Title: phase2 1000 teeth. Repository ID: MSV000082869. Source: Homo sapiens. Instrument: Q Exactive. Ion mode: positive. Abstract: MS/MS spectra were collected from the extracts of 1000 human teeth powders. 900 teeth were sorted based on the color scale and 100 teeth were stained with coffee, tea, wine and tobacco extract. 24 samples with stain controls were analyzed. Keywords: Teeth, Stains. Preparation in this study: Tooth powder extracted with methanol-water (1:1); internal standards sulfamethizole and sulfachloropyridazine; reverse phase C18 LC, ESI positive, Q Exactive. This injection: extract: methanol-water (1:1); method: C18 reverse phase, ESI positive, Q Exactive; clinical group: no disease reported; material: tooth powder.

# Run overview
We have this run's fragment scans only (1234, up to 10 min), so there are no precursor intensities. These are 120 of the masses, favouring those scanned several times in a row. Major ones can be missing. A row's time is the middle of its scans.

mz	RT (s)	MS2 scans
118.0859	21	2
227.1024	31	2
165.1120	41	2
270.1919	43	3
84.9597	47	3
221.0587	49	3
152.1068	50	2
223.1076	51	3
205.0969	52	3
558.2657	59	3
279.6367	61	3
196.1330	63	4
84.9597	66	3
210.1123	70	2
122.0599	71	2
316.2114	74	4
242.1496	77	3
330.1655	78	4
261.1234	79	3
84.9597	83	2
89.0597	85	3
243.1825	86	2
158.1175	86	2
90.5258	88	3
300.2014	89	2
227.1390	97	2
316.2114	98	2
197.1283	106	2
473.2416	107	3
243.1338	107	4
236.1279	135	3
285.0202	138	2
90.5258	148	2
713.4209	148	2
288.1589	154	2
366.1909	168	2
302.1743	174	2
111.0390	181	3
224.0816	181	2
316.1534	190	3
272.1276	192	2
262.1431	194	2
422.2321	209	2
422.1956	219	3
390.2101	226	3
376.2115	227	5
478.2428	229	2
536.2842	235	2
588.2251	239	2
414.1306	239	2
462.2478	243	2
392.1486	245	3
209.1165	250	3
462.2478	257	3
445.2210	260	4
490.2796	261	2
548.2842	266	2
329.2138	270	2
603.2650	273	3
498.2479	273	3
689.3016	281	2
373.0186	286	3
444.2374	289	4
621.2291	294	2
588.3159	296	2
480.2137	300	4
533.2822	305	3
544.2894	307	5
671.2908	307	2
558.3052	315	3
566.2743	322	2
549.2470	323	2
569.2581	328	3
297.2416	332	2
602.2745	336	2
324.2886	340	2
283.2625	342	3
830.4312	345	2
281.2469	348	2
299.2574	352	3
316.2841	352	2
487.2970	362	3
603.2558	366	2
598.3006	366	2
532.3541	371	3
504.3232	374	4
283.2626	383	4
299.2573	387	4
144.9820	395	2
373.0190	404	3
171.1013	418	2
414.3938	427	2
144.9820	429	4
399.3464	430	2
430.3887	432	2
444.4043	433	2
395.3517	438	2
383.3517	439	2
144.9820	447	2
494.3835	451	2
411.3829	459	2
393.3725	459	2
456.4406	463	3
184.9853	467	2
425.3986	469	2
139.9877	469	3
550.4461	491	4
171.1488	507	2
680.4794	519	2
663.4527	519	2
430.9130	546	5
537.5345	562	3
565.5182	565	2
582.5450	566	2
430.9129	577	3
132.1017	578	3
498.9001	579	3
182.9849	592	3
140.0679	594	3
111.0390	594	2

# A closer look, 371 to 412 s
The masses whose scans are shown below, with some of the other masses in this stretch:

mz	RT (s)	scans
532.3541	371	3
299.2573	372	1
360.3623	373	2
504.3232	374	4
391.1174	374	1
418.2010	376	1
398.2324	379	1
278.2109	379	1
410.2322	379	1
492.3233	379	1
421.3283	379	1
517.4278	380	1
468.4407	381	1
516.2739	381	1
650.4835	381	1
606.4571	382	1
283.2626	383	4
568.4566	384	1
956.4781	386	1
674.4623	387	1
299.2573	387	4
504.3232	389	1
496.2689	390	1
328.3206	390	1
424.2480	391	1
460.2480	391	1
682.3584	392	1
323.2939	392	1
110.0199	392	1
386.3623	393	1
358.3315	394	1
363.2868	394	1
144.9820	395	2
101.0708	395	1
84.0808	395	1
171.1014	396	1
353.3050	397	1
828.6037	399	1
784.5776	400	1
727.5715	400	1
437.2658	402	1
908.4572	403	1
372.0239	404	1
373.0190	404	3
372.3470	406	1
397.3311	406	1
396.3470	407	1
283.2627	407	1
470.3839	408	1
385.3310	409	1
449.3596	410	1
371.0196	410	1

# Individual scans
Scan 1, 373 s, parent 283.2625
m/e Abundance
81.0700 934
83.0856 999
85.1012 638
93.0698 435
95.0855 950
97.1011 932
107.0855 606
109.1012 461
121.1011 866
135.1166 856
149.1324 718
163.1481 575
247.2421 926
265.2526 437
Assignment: [M+H]+ of C18H34O2. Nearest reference: FA 18:1; the fit is partial. Compound class: fatty acid.
Peaks: 265.2526 = C18H33O+ loss of H2O; 247.2421 = C18H31+ loss of 2 H2O; 149.1324 = C11H17+; 135.1166 = C10H15+; 121.1011 = C9H13+; 109.1012 = C8H13+; 107.0855 = C8H11+; 97.1011 = C7H13+; 95.0855 = C7H11+; 93.0698 = C7H9+; 85.1012 = C6H13+; 83.0856 = C6H11+; 81.0700 = C6H9+

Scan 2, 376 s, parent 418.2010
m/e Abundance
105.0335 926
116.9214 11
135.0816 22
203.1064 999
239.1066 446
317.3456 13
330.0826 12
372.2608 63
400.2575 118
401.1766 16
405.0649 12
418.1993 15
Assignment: Ion formula probably C26H28NO4+.
Peaks: 418.1993 = C26H28NO4+ (precursor); 239.1066 = C16H15O2+; 203.1064 = C13H15O2+; 105.0335 = C7H5O+

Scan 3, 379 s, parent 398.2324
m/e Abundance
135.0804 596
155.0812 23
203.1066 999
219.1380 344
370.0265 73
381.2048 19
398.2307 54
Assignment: The ion is C24H32NO4+. Class: Benzene and substituted derivatives.
Peaks: 398.2307 = C24H32NO4+ (precursor); 219.1380 = C14H19O2+; 203.1066 = C13H15O2+; 135.0804 = C9H11O+

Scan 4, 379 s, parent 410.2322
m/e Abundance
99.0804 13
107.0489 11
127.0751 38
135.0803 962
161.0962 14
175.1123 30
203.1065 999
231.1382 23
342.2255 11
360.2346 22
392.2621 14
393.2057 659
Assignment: The ion is C25H32NO4+. Class: Benzene and substituted derivatives.
Peaks: 393.2057 = C25H29O4+ loss of NH3; 203.1065 = C13H15O2+; 135.0803 = C9H11O+

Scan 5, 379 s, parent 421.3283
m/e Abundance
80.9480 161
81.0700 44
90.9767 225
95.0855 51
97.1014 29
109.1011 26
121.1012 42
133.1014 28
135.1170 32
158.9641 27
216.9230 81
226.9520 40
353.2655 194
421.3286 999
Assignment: Ion formula probably C26H45O4+. This scan alone may not settle the call.

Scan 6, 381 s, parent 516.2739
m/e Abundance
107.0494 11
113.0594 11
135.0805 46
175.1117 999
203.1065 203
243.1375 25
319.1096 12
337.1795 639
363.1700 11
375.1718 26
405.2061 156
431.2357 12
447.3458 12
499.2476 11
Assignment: Candidate ion formulas, none certain: C32H38NO5+ 0.77; C24H42N3O7S+ 0.09. Under C32H38NO5+: fragment formulas: 405.2061 C26H29O4+, 337.1795 C22H25O3+, 203.1065 C13H15O2+, 175.1117 C12H15O+, 135.0805 C9H11O+. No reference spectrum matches.

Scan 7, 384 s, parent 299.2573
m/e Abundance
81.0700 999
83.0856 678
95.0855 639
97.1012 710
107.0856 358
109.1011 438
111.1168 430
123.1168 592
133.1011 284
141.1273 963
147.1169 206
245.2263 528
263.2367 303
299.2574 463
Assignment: The ion is C18H35O3+.
Peaks: 299.2574 = C18H35O3+ (precursor); 263.2367 = C18H31O+ loss of 2 H2O; 245.2263 = C18H29+ loss of 3 H2O; 147.1169 = C11H15+; 141.1273 = C9H17O+; 133.1011 = C10H13+; 123.1168 = C9H15+; 111.1168 = C8H15+; 109.1011 = C8H13+; 107.0856 = C8H11+; 97.1012 = C7H13+; 95.0855 = C7H11+; 83.0856 = C6H11+; 81.0700 = C6H9+

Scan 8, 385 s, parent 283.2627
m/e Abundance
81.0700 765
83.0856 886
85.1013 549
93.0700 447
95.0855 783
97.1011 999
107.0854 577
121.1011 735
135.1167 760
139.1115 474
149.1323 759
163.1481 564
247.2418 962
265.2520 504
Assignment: The ion is C18H35O2+.
Peaks: 265.2520 = C18H33O+ loss of H2O; 247.2418 = C18H31+ loss of 2 H2O; 149.1323 = C11H17+; 139.1115 = C9H15O+; 135.1167 = C10H15+; 121.1011 = C9H13+; 107.0854 = C8H11+; 97.1011 = C7H13+; 95.0855 = C7H11+; 93.0700 = C7H9+; 85.1013 = C6H13+; 83.0856 = C6H11+; 81.0700 = C6H9+

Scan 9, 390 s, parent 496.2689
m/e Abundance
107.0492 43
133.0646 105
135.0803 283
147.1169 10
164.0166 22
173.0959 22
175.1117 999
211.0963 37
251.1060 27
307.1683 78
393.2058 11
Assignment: Likely formula C29H34O6 ([M+NH4]+, ion C29H38NO6+). Class: Benzene and substituted derivatives.
Peaks: 307.1683 = C21H23O2+; 175.1117 = C12H15O+; 135.0803 = C9H11O+; 133.0646 = C9H9O+; 107.0492 = C7H7O+

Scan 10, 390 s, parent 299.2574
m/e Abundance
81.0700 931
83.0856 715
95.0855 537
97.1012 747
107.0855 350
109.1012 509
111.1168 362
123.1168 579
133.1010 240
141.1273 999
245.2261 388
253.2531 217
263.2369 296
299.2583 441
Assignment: The ion is C18H35O3+.
Peaks: 299.2583 = C18H35O3+ (precursor); 263.2369 = C18H31O+ loss of 2 H2O; 253.2531 = C17H33O+ loss of CH2O2; 245.2261 = C18H29+ loss of 3 H2O; 141.1273 = C9H17O+; 133.1010 = C10H13+; 123.1168 = C9H15+; 111.1168 = C8H15+; 109.1012 = C8H13+; 107.0855 = C8H11+; 97.1012 = C7H13+; 95.0855 = C7H11+; 83.0856 = C6H11+; 81.0700 = C6H9+

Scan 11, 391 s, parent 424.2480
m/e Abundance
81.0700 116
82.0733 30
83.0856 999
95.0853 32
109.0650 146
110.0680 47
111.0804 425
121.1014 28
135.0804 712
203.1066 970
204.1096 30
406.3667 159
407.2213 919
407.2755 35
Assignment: Likely formula C26H30O4 ([M+NH4]+, ion C26H34NO4+). Class: Benzene and substituted derivatives.
Peaks: 407.2213 = C26H31O4+ loss of NH3; 203.1066 = C13H15O2+; 135.0804 = C9H11O+; 111.0804 = C7H11O+; 109.0650 = C7H9O+; 83.0856 = C6H11+; 81.0700 = C6H9+

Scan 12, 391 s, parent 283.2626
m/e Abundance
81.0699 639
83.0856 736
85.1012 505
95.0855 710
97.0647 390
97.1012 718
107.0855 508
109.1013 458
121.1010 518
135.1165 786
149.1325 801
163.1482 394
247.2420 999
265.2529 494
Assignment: The ion is C18H35O2+.
Peaks: 265.2529 = C18H33O+ loss of H2O; 247.2420 = C18H31+ loss of 2 H2O; 149.1325 = C11H17+; 135.1165 = C10H15+; 121.1010 = C9H13+; 109.1013 = C8H13+; 107.0855 = C8H11+; 97.1012 = C7H13+; 97.0647 = C6H9O+; 95.0855 = C7H11+; 85.1012 = C6H13+; 83.0856 = C6H11+; 81.0699 = C6H9+

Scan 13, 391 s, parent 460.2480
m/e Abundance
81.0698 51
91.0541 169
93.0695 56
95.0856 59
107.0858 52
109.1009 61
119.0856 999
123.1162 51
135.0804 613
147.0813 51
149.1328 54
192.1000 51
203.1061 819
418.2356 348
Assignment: Candidate ion formulas, none certain: C29H34NO4+ 0.68. Under C29H34NO4+: fragment formulas: 418.2356 C27H32NO3+, 203.1061 C13H15O2+, 149.1328 C11H17+, 147.0813 C10H11O+, 135.0804 C9H11O+, 123.1162 C9H15+, 119.0856 C9H11+, 109.1009 C8H13+, 107.0858 C8H11+, 95.0856 C7H11+, 93.0695 C7H9+, 91.0541 C7H7+, 81.0698 C6H9+. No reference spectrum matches.

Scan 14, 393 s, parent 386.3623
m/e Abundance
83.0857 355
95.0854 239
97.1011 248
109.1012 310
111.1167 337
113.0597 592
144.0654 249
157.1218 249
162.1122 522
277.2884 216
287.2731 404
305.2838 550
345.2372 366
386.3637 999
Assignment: The ion is C23H48NO3+.
Peaks: 386.3637 = C23H48NO3+ (precursor); 305.2838 = C21H37O+; 287.2731 = C21H35+; 277.2884 = C20H37+; 162.1122 = C7H16NO3+; 157.1218 = C9H17O2+; 113.0597 = C6H9O2+; 111.1167 = C8H15+; 109.1012 = C8H13+; 97.1011 = C7H13+; 95.0854 = C7H11+; 83.0857 = C6H11+

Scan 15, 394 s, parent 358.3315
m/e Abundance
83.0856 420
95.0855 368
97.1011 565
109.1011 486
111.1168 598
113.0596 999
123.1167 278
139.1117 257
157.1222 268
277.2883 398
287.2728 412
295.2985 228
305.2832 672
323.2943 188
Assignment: Likely formula C21H40O3 ([M+NH4]+, ion C21H44NO3+).
Peaks: 323.2943 = C21H39O2+ loss of H2O + NH3; 305.2832 = C21H37O+ loss of 2 H2O + NH3; 295.2985 = C20H39O+ loss of CH5NO2; 287.2728 = C21H35+; 277.2883 = C20H37+; 157.1222 = C9H17O2+; 139.1117 = C9H15O+; 123.1167 = C9H15+; 113.0596 = C6H9O2+; 111.1168 = C8H15+; 109.1011 = C8H13+; 97.1011 = C7H13+; 95.0855 = C7H11+; 83.0856 = C6H11+

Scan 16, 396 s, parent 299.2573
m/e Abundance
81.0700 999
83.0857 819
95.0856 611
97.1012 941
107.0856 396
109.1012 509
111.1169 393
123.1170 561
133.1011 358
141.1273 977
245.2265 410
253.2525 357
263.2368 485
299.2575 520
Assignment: The ion is C18H35O3+.
Peaks: 299.2575 = C18H35O3+ (precursor); 263.2368 = C18H31O+ loss of 2 H2O; 253.2525 = C17H33O+ loss of CH2O2; 245.2265 = C18H29+ loss of 3 H2O; 141.1273 = C9H17O+; 133.1011 = C10H13+; 123.1170 = C9H15+; 111.1169 = C8H15+; 109.1012 = C8H13+; 107.0856 = C8H11+; 97.1012 = C7H13+; 95.0856 = C7H11+; 83.0857 = C6H11+; 81.0700 = C6H9+

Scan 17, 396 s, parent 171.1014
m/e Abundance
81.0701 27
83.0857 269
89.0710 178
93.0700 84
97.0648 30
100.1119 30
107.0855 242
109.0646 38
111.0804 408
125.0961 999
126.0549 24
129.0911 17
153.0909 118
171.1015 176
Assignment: The ion is C9H15O3+.
Peaks: 171.1015 = C9H15O3+ (precursor); 153.0909 = C9H13O2+ loss of H2O; 125.0961 = C8H13O+ loss of CH2O2; 111.0804 = C7H11O+ loss of C2H4O2; 107.0855 = C8H11+ loss of CH2O2 + H2O; 93.0700 = C7H9+ loss of C2H6O3; 83.0857 = C6H11+ loss of C3H4O3

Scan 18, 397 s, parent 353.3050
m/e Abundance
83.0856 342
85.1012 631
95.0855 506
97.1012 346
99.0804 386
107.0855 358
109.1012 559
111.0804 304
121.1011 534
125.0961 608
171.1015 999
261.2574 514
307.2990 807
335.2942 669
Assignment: The ion is C22H41O3+.
Peaks: 335.2942 = C22H39O2+ loss of H2O; 307.2990 = C21H39O+ loss of CH2O2; 261.2574 = C19H33+ loss of C3H8O3; 171.1015 = C9H15O3+; 125.0961 = C8H13O+; 121.1011 = C9H13+; 111.0804 = C7H11O+; 109.1012 = C8H13+; 107.0855 = C8H11+; 99.0804 = C6H11O+; 97.1012 = C7H13+; 95.0855 = C7H11+; 85.1012 = C6H13+; 83.0856 = C6H11+

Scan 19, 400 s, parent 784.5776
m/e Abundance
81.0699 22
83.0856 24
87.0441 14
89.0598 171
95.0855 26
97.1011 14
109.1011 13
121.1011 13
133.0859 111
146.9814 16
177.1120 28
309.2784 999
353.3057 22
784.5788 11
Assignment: Likely formula C40H78O13 ([M+NH4]+, ion C40H82NO13+).
Possible structures for C40H78O13 [M+NH4]+ (probability): CCCCCCCCC=CCCCCCCCC(=O)OCCOCCOCCOCCOCCOCCOCCOCCOCCOCCOCCO (in silico) (0.20); something else (0.80)
Peaks: 784.5788 = C40H82NO13+ (precursor); 309.2784 = C20H37O2+; 133.0859 = C6H13O3+; 89.0598 = C4H9O2+

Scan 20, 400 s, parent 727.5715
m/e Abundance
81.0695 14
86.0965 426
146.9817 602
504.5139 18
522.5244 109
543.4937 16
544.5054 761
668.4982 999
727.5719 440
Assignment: Likely formula C39H81N2O6P ([M+Na]+, ion C39H81N2NaO6P+).
Peaks: 727.5719 = C39H81N2NaO6P+ (precursor); 668.4982 = C36H72NNaO6P+ loss of C3H9N; 544.5054 = C34H67NNaO2+; 522.5244 = C34H68NO2+; 146.9817 = C2H5NaO4P+; 86.0965 = C5H12N+

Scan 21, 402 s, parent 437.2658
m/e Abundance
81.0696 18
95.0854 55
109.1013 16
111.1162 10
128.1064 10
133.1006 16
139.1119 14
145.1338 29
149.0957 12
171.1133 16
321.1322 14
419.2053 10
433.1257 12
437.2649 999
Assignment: Tentatively the lipid PA O-18:1 (C21H41O7P, [M+H]+).
Peaks: 437.2649 = C21H42O7P+ (precursor); 149.0957 = C10H13O+; 139.1119 = C9H15O+; 133.1006 = C10H13+; 111.1162 = C8H15+; 109.1013 = C8H13+; 95.0854 = C7H11+; 81.0696 = C6H9+

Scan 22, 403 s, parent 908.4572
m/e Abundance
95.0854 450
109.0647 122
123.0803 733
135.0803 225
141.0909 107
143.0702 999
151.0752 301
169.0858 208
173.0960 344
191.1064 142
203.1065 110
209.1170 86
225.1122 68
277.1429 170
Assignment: Fragments with one fitting formula: 143.0702 C7H11O3+, 141.0909 C8H13O2+, 135.0803 C9H11O+, 123.0803 C8H11O+, 109.0647 C7H9O+, 95.0854 C7H11+. No confident formula. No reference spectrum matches.

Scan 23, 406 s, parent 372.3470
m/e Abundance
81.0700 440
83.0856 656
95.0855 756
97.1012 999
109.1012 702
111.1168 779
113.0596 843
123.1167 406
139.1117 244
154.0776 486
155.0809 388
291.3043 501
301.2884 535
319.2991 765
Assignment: Likely formula C22H42O3 ([M+NH4]+, ion C22H46NO3+).
Peaks: 319.2991 = C22H39O+ loss of 2 H2O + NH3; 301.2884 = C22H37+; 291.3043 = C21H39+; 139.1117 = C9H15O+; 123.1167 = C9H15+; 113.0596 = C6H9O2+; 111.1168 = C8H15+; 109.1012 = C8H13+; 97.1012 = C7H13+; 95.0855 = C7H11+; 83.0856 = C6H11+; 81.0700 = C6H9+

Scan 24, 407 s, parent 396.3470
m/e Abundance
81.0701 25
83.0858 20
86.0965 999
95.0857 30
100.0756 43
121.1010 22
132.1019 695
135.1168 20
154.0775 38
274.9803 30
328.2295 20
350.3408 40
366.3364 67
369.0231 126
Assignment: Likely formula C24H45NO3 ([M+H]+, ion C24H46NO3+).
Peaks: 366.3364 = C23H44NO2+ loss of CH2O; 350.3408 = C23H44NO+ loss of CH2O2; 132.1019 = C6H14NO2+; 100.0756 = C5H10NO+; 86.0965 = C5H12N+

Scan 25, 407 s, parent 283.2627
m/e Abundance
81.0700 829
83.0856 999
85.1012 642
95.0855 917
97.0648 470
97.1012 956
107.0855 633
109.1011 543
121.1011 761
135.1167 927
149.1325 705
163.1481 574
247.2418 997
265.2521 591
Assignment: The ion is C18H35O2+.
Peaks: 265.2521 = C18H33O+ loss of H2O; 247.2418 = C18H31+ loss of 2 H2O; 149.1325 = C11H17+; 135.1167 = C10H15+; 121.1011 = C9H13+; 109.1011 = C8H13+; 107.0855 = C8H11+; 97.1012 = C7H13+; 97.0648 = C6H9O+; 95.0855 = C7H11+; 85.1012 = C6H13+; 83.0856 = C6H11+; 81.0700 = C6H9+

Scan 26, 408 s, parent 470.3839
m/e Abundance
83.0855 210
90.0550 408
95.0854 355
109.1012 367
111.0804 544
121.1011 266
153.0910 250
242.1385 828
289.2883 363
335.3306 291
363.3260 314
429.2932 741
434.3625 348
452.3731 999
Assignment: Ion formula probably C27H52NO5+. This scan alone may not settle the call.
Peaks: 452.3731 = C27H50NO4+ loss of H2O; 434.3625 = C27H48NO3+ loss of 2 H2O; 363.3260 = C24H43O2+; 335.3306 = C23H43O+; 289.2883 = C21H37+; 242.1385 = C12H20NO4+; 153.0910 = C9H13O2+; 121.1011 = C9H13+; 111.0804 = C7H11O+; 109.1012 = C8H13+; 95.0854 = C7H11+; 83.0855 = C6H11+

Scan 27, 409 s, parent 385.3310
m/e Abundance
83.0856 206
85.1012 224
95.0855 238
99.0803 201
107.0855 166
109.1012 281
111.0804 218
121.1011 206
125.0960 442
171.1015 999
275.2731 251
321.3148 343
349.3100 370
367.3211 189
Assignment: Likely formula C23H44O4 ([M+H]+, ion C23H45O4+).
Peaks: 367.3211 = C23H43O3+ loss of H2O; 349.3100 = C23H41O2+ loss of 2 H2O; 321.3148 = C22H41O+ loss of CH2O2 + H2O; 275.2731 = C20H35+; 171.1015 = C9H15O3+; 125.0960 = C8H13O+; 121.1011 = C9H13+; 111.0804 = C7H11O+; 109.1012 = C8H13+; 107.0855 = C8H11+; 99.0803 = C6H11O+; 95.0855 = C7H11+; 85.1012 = C6H13+; 83.0856 = C6H11+

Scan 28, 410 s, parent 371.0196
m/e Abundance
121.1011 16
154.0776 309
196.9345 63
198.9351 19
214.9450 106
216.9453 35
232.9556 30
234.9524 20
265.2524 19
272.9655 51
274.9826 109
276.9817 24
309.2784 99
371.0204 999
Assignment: Reads as inorganic or metal-containing ion. This scan alone may not settle the call.

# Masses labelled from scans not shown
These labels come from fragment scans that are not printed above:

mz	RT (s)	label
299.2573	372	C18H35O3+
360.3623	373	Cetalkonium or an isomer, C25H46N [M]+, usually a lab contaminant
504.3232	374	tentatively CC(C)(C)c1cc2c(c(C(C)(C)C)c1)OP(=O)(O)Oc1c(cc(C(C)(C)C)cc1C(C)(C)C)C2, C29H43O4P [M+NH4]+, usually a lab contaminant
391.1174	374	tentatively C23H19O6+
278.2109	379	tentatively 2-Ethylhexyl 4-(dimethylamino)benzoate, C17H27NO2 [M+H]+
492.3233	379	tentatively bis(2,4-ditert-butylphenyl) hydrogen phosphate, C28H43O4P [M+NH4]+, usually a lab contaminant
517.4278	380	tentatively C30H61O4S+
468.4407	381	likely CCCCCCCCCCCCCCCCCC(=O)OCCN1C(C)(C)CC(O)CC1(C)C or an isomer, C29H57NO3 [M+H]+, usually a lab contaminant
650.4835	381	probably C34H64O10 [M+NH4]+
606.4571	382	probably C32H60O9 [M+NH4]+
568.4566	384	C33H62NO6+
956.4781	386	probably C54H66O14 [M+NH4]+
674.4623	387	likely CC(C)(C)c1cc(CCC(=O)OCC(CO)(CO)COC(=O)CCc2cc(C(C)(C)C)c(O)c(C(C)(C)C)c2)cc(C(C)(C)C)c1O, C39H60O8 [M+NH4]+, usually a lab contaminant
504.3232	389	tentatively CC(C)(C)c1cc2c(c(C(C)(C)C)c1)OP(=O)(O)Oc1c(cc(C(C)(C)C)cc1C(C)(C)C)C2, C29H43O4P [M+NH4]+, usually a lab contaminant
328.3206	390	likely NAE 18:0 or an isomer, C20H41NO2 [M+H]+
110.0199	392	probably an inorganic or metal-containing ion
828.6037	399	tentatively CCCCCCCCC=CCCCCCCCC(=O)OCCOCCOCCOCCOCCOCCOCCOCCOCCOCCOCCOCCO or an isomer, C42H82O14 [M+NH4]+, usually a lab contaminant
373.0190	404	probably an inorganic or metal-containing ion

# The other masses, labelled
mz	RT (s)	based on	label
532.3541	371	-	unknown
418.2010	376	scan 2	tentatively C26H28NO4+
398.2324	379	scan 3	C24H32NO4+
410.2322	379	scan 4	C25H32NO4+
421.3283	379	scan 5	tentatively C26H45O4+
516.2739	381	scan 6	unknown
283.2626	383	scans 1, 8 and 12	tentatively FA 18:1 or an isomer, C18H34O2 [M+H]+
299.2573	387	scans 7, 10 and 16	C18H35O3+
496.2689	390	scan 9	probably C29H34O6 [M+NH4]+
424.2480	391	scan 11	probably C26H30O4 [M+NH4]+
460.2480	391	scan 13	unknown
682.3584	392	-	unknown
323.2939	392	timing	probably [M+H-H2O]+ of the molecule that gives 358.3315 (C21H40O3)
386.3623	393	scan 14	C23H48NO3+
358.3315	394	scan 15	probably C21H40O3 [M+NH4]+
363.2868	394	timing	probably [M+Na]+ of the molecule that gives 358.3315 (C21H40O3)
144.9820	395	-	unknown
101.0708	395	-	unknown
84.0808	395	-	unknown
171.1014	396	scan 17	C9H15O3+
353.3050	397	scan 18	C22H41O3+
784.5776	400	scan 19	probably C40H78O13 [M+NH4]+
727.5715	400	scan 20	probably C39H81N2O6P [M+Na]+
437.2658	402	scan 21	tentatively PA O-18:1, C21H41O7P [M+H]+
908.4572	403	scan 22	unknown
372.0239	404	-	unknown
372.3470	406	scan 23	probably C22H42O3 [M+NH4]+
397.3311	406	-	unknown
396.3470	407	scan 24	probably C24H45NO3 [M+H]+
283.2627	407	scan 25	C18H35O2+
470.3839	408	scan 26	tentatively C27H52NO5+
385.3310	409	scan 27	probably C23H44O4 [M+H]+
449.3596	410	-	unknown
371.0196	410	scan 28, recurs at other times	probably an inorganic or metal-containing ion (perhaps background, or a peak's tail)

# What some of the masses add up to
- At 394 s, 3 masses probably come from one molecule, C21H40O3: 358.3315 [M+NH4]+, 363.2868 [M+Na]+ and 323.2939 [M+H-H2O]+.